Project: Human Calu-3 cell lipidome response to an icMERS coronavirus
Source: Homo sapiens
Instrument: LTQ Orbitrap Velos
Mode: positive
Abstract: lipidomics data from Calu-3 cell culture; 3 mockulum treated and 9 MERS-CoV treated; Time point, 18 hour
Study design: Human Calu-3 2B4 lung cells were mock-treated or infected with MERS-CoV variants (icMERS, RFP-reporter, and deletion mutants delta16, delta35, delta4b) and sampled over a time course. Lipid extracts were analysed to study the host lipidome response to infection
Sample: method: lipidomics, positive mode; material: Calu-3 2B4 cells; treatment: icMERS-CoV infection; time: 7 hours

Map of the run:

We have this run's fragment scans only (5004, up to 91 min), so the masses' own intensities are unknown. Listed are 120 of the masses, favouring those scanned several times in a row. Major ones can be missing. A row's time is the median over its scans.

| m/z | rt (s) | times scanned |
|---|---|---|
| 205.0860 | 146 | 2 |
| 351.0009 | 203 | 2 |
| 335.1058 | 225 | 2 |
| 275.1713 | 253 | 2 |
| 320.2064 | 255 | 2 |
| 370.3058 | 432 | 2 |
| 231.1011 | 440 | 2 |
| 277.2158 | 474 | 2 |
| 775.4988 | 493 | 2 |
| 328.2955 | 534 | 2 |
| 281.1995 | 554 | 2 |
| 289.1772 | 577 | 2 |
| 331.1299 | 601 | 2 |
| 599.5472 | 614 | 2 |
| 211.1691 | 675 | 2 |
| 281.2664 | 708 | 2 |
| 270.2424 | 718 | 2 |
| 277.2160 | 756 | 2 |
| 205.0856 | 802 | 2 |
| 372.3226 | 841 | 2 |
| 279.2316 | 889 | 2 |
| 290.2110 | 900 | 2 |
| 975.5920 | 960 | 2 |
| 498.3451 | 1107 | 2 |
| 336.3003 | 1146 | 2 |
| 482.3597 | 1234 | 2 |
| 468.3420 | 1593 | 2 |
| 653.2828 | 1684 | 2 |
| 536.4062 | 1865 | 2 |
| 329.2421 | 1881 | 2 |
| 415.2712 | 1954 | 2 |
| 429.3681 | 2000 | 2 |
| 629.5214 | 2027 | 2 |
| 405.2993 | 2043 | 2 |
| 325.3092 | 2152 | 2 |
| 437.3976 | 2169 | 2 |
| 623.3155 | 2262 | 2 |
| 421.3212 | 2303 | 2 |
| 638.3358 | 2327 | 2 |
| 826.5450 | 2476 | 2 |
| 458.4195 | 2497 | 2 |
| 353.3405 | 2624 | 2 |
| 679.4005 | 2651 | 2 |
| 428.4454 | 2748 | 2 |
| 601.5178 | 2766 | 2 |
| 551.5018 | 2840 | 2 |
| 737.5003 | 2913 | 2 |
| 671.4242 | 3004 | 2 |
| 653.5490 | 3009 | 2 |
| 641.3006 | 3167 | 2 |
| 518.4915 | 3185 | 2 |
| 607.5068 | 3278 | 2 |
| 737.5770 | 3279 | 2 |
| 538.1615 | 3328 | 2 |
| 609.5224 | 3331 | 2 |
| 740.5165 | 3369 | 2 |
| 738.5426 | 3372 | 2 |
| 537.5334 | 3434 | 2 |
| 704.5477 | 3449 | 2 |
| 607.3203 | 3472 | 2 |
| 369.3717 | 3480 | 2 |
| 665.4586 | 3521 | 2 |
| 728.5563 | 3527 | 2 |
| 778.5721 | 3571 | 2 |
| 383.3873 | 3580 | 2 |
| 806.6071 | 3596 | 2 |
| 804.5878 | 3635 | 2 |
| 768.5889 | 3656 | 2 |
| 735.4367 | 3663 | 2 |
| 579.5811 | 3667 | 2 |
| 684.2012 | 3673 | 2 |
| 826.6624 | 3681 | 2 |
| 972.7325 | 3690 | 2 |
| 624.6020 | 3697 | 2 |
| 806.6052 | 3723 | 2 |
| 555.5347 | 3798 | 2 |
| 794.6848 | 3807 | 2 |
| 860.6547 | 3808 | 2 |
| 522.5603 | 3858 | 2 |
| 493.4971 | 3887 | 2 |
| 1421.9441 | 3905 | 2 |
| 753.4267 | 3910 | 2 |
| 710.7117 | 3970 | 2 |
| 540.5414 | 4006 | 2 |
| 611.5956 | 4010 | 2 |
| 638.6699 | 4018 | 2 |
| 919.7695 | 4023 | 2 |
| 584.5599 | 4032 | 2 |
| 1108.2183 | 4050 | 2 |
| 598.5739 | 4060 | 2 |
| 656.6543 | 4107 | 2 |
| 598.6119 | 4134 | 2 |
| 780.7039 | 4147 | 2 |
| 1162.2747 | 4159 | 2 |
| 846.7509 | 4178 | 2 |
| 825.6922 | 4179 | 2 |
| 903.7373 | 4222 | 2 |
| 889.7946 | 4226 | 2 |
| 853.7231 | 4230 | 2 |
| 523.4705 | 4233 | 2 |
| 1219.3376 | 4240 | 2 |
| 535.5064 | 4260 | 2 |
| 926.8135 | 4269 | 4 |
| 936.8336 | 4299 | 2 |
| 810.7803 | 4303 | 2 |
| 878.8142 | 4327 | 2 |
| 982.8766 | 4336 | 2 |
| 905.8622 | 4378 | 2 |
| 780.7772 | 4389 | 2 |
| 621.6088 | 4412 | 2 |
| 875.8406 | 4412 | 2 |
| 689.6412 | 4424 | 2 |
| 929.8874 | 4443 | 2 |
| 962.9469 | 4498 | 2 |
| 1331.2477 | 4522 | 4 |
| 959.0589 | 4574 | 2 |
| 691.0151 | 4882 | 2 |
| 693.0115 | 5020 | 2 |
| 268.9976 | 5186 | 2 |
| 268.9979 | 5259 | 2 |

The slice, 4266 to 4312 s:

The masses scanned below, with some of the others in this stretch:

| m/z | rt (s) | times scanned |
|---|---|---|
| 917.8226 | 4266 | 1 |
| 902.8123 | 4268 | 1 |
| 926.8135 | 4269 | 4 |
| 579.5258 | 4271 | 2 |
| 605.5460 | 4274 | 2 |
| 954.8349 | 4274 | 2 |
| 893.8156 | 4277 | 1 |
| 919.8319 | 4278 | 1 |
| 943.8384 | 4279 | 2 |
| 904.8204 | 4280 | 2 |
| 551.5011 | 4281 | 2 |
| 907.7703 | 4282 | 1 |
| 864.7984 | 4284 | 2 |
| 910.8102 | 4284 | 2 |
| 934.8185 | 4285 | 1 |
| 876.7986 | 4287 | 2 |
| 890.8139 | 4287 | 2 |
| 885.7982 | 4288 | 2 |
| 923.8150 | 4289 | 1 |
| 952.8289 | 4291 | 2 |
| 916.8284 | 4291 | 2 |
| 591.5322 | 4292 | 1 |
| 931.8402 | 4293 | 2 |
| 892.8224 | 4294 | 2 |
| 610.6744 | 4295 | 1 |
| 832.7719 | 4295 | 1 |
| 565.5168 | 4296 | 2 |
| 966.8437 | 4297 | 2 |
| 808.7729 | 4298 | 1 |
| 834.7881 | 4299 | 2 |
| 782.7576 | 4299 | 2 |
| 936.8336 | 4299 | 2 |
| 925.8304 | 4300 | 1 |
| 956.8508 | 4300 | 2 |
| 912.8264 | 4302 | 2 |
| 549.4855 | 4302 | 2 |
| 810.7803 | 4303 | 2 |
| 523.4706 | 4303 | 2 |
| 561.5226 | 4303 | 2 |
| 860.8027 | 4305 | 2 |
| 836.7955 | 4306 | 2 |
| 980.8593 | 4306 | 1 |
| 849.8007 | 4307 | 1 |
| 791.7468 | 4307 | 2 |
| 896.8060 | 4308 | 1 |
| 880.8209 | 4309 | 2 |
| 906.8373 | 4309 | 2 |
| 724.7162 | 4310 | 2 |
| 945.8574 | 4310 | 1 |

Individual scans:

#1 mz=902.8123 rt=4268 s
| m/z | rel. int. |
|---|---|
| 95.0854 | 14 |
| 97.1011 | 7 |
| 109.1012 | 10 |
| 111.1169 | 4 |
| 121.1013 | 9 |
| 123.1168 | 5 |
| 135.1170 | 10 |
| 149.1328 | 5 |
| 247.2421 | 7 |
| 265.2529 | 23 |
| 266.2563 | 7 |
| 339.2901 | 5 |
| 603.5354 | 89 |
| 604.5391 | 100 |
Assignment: [M+NH4]+ of TG 54:3, C57H104O6 (rule-based lipid annotation). Sum composition; the individual chains are not resolved.
Annotated peaks: m/z 95.0854 C7H11+; m/z 97.1011 C7H13+; m/z 109.1012 C8H13+; m/z 111.1169 C8H15+; m/z 121.1013 C9H13+; m/z 123.1168 C9H15+; m/z 135.1170 C10H15+; m/z 149.1328 C11H17+; m/z 247.2421 C18H31+; m/z 265.2529 C18H33O+; m/z 339.2901 C21H39O3+; m/z 603.5354 C39H71O4+

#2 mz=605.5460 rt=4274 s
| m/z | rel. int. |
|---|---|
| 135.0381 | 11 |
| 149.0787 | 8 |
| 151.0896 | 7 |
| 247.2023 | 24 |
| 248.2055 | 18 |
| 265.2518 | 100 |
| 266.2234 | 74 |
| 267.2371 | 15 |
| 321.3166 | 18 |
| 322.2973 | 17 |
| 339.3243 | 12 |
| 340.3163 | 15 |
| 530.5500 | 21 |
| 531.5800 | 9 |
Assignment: The ion is C39H73O4+. Class: Glycerolipids. A better scan would help confirm this.
Annotated peaks: m/z 265.2518 C18H33O+; m/z 321.3166 C22H41O+

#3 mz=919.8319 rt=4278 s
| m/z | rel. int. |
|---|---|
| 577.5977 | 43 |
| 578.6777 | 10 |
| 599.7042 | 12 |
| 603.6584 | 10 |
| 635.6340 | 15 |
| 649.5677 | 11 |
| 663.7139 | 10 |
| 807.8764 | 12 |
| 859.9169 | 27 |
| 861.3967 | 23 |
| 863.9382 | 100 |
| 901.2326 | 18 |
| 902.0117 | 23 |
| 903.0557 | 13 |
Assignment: Tentative composition C57H109N2O6+. What was isolated is the M+2 isotope of that ion.

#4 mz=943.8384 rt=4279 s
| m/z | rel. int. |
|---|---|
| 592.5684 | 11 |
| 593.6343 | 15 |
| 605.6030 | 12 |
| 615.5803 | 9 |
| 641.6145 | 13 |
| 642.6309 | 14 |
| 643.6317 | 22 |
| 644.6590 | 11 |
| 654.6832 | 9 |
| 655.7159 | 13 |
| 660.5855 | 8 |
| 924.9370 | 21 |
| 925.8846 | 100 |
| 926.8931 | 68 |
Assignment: Tentative composition C59H111N2O6+. Another ion of the same compound would help confirm this.

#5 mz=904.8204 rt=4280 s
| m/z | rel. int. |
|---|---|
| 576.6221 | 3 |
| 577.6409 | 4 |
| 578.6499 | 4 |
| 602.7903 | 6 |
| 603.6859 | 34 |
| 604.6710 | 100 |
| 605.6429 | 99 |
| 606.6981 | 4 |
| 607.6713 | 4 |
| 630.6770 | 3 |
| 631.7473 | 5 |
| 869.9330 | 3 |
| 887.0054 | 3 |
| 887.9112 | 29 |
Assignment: Tentative composition C57H108NO6+. What was isolated is the M+2 isotope of that ion.

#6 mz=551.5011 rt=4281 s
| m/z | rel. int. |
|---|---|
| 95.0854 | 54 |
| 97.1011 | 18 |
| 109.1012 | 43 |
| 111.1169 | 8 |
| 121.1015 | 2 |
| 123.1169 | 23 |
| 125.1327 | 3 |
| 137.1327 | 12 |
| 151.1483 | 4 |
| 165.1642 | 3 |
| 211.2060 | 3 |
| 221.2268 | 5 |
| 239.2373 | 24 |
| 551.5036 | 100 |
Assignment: The ion is C35H67O4+. Class: Glycerolipids.
Annotated peaks: m/z 95.0854 C7H11+; m/z 97.1011 C7H13+; m/z 109.1012 C8H13+; m/z 111.1169 C8H15+; m/z 123.1169 C9H15+; m/z 125.1327 C9H17+; m/z 137.1327 C10H17+; m/z 151.1483 C11H19+; m/z 165.1642 C12H21+; m/z 211.2060 C14H27O+; m/z 221.2268 C16H29+; m/z 239.2373 C16H31O+; m/z 551.5036 C35H67O4+ (precursor)

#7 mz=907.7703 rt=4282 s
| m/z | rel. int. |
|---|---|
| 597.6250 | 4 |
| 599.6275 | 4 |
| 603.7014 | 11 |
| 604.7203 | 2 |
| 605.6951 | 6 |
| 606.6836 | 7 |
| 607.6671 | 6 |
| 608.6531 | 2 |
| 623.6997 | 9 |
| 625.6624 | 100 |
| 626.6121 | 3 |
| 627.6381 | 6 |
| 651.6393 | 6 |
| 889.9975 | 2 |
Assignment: Tentative composition C57H104NaO6+.
Annotated peaks: m/z 605.6951 C43H89+

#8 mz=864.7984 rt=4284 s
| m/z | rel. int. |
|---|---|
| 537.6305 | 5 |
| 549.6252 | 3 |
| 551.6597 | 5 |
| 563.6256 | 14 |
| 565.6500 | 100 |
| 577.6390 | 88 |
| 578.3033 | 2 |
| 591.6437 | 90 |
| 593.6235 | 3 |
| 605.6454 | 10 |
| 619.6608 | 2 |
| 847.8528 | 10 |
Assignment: Tentative composition C54H106NO6+. A better scan would help confirm this.

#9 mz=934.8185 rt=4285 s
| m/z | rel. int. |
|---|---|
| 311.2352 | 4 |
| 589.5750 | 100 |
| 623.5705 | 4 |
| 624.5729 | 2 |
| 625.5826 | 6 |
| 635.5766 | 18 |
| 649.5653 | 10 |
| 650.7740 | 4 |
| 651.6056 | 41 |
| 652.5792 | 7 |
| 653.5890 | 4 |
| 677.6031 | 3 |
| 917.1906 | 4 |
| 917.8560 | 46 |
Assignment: Tentative composition C61H108NO5+. A better scan would help confirm this.

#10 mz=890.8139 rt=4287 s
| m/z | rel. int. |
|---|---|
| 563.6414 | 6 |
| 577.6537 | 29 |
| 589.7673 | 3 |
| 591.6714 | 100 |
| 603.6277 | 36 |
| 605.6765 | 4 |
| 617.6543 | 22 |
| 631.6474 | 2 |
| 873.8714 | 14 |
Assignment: The ion is C56H108NO6+. A better scan would help confirm this.

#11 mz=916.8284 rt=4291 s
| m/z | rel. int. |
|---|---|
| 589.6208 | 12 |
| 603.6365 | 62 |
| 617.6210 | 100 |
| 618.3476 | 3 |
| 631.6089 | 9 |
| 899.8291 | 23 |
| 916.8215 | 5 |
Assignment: Tentative composition C58H110NO6+. A better scan would help confirm this.

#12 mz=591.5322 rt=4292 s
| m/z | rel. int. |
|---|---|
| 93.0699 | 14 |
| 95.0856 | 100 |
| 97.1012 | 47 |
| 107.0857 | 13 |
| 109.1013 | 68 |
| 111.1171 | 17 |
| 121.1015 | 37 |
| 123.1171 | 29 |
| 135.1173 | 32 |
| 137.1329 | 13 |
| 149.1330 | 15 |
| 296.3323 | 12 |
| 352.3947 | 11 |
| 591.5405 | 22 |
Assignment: The ion is C38H71O4+.
Annotated peaks: m/z 93.0699 C7H9+; m/z 95.0856 C7H11+; m/z 97.1012 C7H13+; m/z 107.0857 C8H11+; m/z 109.1013 C8H13+; m/z 111.1171 C8H15+; m/z 121.1015 C9H13+; m/z 123.1171 C9H15+; m/z 135.1173 C10H15+; m/z 137.1329 C10H17+; m/z 149.1330 C11H17+; m/z 591.5405 C38H71O4+ (precursor)

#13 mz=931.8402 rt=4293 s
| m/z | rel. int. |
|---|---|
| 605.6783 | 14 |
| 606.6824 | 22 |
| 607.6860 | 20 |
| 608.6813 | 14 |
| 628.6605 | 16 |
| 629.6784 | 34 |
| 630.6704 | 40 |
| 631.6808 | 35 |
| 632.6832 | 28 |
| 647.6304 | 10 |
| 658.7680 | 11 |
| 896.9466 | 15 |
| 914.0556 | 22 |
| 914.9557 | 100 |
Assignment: Tentative composition C58H111N2O6+. Another ion of the same compound would help confirm this.

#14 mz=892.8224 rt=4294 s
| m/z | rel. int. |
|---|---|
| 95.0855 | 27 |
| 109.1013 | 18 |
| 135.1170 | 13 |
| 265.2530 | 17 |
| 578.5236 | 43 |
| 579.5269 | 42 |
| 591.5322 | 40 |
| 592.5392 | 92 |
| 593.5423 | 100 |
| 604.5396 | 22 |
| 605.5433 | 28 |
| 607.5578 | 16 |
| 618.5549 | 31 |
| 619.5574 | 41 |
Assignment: The ion is C56H108NO6+. What was isolated is the M+2 isotope of that ion.

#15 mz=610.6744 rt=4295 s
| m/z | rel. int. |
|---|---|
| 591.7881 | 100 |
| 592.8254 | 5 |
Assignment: Reads as inorganic or metal-containing ion. A better scan would help confirm this.

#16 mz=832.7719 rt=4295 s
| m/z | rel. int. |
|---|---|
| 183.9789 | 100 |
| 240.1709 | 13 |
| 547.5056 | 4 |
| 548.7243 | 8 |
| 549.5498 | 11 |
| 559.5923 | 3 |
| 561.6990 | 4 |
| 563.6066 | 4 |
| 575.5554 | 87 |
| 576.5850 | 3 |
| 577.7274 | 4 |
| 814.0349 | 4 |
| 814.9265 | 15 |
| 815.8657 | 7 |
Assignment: Tentative composition C53H102NO5+. A better scan would help confirm this.

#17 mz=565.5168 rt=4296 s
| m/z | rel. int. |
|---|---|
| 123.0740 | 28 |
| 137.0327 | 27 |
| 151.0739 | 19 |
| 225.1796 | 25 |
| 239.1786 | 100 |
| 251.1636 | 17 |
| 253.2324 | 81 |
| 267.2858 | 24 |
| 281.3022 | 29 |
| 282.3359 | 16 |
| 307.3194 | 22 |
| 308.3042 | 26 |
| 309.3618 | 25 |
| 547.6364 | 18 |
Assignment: Tentative composition C36H69O4+.

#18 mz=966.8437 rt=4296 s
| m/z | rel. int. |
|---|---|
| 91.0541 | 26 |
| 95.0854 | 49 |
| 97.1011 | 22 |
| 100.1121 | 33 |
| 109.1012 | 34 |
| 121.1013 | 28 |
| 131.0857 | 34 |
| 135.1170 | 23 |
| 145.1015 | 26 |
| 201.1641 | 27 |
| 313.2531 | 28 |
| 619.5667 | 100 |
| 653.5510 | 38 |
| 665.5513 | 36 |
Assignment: The ion is C62H112NO6+.
Annotated peaks: m/z 91.0541 C7H7+; m/z 95.0854 C7H11+; m/z 97.1011 C7H13+; m/z 109.1012 C8H13+; m/z 121.1013 C9H13+; m/z 131.0857 C10H11+; m/z 135.1170 C10H15+; m/z 145.1015 C11H13+; m/z 201.1641 C15H21+; m/z 313.2531 C22H33O+; m/z 619.5667 C40H75O4+; m/z 653.5510 C43H73O4+; m/z 665.5513 C44H73O4+

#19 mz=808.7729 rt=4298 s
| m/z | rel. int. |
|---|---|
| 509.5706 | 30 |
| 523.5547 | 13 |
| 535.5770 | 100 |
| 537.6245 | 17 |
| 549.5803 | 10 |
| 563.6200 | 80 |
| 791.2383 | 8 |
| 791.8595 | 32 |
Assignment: Tentative composition C51H102NO5+. A better scan would help confirm this.

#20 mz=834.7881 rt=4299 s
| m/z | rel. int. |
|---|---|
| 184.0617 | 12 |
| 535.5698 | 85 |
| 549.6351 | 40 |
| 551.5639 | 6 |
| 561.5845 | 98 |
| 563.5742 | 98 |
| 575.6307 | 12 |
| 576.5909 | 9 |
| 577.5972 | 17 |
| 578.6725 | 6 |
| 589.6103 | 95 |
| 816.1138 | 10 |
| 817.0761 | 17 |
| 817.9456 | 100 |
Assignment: Tentative composition C53H104NO5+.

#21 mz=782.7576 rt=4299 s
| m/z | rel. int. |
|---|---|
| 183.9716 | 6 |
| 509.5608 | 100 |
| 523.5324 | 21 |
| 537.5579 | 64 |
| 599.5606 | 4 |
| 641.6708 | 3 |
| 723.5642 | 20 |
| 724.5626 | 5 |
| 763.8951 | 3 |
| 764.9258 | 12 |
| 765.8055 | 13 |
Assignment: The ion is C49H100NO5+. A better scan would help confirm this.

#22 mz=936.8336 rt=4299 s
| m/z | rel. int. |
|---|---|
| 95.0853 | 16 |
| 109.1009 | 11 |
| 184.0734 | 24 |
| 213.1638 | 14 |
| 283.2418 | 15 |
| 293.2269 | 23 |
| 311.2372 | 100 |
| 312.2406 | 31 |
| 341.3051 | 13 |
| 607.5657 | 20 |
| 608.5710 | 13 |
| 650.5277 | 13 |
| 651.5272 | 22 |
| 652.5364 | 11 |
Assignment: Tentative composition C61H110NO5+.
Annotated peaks: m/z 95.0853 C7H11+; m/z 109.1009 C8H13+; m/z 213.1638 C16H21+; m/z 283.2418 C21H31+; m/z 293.2269 C22H29+; m/z 311.2372 C22H31O+; m/z 341.3051 C21H41O3+; m/z 607.5657 C39H75O4+; m/z 650.5277 C43H70O4+•

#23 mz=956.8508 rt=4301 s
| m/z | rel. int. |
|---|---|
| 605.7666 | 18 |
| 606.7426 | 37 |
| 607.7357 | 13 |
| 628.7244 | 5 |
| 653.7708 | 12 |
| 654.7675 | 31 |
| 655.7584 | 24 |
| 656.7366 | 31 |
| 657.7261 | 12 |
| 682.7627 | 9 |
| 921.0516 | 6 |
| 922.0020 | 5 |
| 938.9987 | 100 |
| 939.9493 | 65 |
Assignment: Tentative composition C61H112NO6+. What was isolated is the M+2 isotope of that ion.

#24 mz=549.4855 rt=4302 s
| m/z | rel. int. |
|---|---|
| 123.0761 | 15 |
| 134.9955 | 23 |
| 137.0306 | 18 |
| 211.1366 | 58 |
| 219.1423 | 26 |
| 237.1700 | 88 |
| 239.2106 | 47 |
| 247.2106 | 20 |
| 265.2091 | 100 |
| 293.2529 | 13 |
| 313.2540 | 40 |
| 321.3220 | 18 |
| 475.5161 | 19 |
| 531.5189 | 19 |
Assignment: The ion is C35H65O4+. A better scan would help confirm this. Much of the strong signal is not assigned to this ion.

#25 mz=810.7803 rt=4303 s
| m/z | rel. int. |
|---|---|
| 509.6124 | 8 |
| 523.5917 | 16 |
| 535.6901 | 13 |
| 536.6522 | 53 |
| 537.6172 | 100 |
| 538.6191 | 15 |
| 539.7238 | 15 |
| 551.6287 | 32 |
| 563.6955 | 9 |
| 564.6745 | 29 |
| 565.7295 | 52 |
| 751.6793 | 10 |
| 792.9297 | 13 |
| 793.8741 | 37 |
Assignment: Tentative composition C51H102NO5+. What was isolated is the M+2 isotope of that ion.

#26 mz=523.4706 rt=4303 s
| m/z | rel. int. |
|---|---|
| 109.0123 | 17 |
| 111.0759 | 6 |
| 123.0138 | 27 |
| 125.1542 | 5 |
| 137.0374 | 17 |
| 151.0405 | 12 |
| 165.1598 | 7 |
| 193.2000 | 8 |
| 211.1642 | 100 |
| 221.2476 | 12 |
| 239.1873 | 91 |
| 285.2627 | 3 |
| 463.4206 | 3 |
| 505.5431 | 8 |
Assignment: The ion is C33H63O4+. A better scan would help confirm this. Much of the strong signal is not assigned to this ion.

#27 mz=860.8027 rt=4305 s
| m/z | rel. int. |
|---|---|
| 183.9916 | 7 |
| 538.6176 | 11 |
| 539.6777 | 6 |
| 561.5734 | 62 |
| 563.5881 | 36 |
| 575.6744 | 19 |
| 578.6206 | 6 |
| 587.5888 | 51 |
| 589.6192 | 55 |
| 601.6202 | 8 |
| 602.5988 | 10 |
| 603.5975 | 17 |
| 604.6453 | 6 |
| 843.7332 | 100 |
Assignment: Tentative composition C55H106NO5+. A better scan would help confirm this.

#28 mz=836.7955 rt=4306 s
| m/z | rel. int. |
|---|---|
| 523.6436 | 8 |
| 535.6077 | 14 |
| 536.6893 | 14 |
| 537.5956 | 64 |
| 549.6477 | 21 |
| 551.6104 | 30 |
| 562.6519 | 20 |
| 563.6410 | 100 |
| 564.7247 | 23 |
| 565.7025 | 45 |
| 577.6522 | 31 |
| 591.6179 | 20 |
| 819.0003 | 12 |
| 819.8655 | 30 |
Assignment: Tentative composition C53H104NO5+. What was isolated is the M+2 isotope of that ion.

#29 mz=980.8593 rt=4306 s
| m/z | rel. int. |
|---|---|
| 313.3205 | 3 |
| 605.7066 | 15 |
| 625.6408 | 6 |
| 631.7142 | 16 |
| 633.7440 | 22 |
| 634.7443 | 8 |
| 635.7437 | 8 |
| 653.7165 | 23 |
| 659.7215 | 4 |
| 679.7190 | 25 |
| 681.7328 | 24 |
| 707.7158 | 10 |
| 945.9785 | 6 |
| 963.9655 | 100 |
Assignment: Tentative composition C63H114NO6+. A better scan would help confirm this.

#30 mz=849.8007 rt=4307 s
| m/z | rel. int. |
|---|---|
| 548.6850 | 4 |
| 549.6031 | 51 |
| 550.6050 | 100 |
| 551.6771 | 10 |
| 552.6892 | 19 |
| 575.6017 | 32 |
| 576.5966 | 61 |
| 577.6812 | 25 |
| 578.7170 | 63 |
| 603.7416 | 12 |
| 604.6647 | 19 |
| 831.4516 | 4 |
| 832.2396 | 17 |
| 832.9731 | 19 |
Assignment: Tentative composition C53H105N2O5+. Another ion of the same compound would help confirm this.

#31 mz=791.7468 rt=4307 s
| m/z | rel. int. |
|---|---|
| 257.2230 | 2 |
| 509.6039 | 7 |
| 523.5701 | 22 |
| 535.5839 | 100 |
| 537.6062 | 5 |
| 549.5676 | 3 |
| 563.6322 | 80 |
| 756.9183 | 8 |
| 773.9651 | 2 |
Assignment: Tentative composition C51H99O5+.

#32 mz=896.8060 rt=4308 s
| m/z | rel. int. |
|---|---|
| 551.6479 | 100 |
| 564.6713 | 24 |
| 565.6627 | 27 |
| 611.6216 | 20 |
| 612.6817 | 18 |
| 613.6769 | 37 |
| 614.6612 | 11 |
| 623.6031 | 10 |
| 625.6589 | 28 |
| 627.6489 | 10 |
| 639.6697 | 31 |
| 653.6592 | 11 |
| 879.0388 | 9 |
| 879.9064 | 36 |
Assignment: Tentative composition C58H106NO5+. A better scan would help confirm this.

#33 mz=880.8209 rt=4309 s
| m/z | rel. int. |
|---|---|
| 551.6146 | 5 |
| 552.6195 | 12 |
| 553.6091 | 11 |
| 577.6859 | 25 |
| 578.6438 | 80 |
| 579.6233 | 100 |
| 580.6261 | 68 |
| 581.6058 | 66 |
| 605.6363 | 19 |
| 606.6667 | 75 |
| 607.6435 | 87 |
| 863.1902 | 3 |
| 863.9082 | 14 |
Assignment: The ion is C55H108NO6+. What was isolated is the M+2 isotope of that ion.

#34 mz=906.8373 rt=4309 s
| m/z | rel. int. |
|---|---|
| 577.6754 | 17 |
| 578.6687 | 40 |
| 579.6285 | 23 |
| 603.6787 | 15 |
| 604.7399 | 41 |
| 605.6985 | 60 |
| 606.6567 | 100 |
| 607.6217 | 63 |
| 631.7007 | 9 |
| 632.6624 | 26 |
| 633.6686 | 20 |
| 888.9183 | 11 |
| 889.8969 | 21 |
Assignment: Tentative composition C57H110NO6+. What was isolated is the M+2 isotope of that ion.

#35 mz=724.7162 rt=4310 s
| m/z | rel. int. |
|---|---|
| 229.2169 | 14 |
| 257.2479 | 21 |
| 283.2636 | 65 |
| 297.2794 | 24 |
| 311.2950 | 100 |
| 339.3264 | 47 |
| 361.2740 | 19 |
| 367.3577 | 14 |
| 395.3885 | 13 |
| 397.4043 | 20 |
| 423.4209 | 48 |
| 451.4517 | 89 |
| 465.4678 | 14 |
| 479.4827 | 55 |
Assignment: Tentative composition C46H94NO4+.
Annotated peaks: m/z 229.2169 C14H29O2+; m/z 257.2479 C16H33O2+; m/z 283.2636 C18H35O2+; m/z 297.2794 C19H37O2+; m/z 311.2950 C20H39O2+; m/z 339.3264 C22H43O2+; m/z 367.3577 C24H47O2+; m/z 395.3885 C26H51O2+; m/z 397.4043 C26H53O2+; m/z 423.4209 C28H55O2+; m/z 451.4517 C30H59O2+; m/z 465.4678 C31H61O2+; m/z 479.4827 C32H63O2+

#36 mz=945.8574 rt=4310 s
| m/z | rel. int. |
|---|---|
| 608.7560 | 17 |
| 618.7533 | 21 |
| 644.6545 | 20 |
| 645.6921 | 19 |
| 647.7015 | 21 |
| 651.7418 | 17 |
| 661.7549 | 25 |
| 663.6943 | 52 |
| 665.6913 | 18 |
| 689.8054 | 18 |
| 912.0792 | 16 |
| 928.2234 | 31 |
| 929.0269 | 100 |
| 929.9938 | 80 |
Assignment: Tentative composition C59H113N2O6+. Another ion of the same compound would help confirm this.

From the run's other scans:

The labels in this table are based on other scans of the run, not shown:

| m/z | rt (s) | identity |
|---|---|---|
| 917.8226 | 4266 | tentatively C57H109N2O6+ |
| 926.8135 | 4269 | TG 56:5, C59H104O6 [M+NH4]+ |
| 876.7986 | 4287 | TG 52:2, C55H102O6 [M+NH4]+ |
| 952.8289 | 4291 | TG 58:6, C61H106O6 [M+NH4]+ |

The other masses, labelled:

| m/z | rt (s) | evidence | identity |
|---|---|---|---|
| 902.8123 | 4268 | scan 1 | TG 54:3, C57H104O6 [M+NH4]+ |
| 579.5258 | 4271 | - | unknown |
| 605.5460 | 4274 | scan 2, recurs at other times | probably C39H73O4+ (perhaps background, or a peak's tail) |
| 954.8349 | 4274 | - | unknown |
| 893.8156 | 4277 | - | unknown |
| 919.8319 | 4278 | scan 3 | perhaps an isotope peak of C57H109N2O6+ |
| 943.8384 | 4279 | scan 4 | tentatively C59H111N2O6+ |
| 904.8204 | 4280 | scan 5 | perhaps an isotope peak of C57H108NO6+ |
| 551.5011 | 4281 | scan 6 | C35H67O4+ |
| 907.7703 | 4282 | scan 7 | tentatively C57H104NaO6+ |
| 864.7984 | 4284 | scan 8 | tentatively C54H106NO6+ |
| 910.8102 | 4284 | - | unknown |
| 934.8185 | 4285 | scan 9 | tentatively C61H108NO5+ |
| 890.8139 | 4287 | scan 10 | probably C56H108NO6+ |
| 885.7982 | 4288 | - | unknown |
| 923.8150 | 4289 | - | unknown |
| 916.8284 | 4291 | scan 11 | tentatively C58H110NO6+ |
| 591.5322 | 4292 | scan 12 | C38H71O4+ |
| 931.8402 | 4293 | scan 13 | tentatively C58H111N2O6+ |
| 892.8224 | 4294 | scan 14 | perhaps an isotope peak of C56H108NO6+ |
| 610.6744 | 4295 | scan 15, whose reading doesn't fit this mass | unknown |
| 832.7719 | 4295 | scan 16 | tentatively C53H102NO5+ |
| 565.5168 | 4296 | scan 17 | tentatively C36H69O4+ |
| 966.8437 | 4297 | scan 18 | C62H112NO6+ |
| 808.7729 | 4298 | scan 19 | tentatively C51H102NO5+ |
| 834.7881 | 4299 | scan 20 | tentatively C53H104NO5+ |
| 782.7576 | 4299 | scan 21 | probably C49H100NO5+ |
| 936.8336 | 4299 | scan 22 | tentatively C61H110NO5+ |
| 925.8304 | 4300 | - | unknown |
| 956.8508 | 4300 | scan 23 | perhaps an isotope peak of C61H112NO6+ |
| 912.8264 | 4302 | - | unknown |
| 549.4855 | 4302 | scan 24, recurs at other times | probably C35H65O4+ (the spectrum may be mixed) (perhaps background, or a peak's tail) |
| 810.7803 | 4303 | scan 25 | perhaps an isotope peak of C51H102NO5+ |
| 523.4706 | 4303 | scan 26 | probably C33H63O4+ (the spectrum may be mixed) |
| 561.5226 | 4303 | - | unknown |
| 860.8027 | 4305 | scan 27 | tentatively C55H106NO5+ |
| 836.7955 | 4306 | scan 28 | perhaps an isotope peak of C53H104NO5+ |
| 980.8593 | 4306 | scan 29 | tentatively C63H114NO6+ |
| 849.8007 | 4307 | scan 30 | tentatively C53H105N2O5+ |
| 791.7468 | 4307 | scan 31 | tentatively C51H99O5+ |
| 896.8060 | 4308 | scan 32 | tentatively C58H106NO5+ |
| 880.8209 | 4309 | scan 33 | perhaps an isotope peak of C55H108NO6+ |
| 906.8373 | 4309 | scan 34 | perhaps an isotope peak of C57H110NO6+ |
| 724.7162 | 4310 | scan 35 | tentatively C46H94NO4+ |
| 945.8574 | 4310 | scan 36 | tentatively C59H113N2O6+ |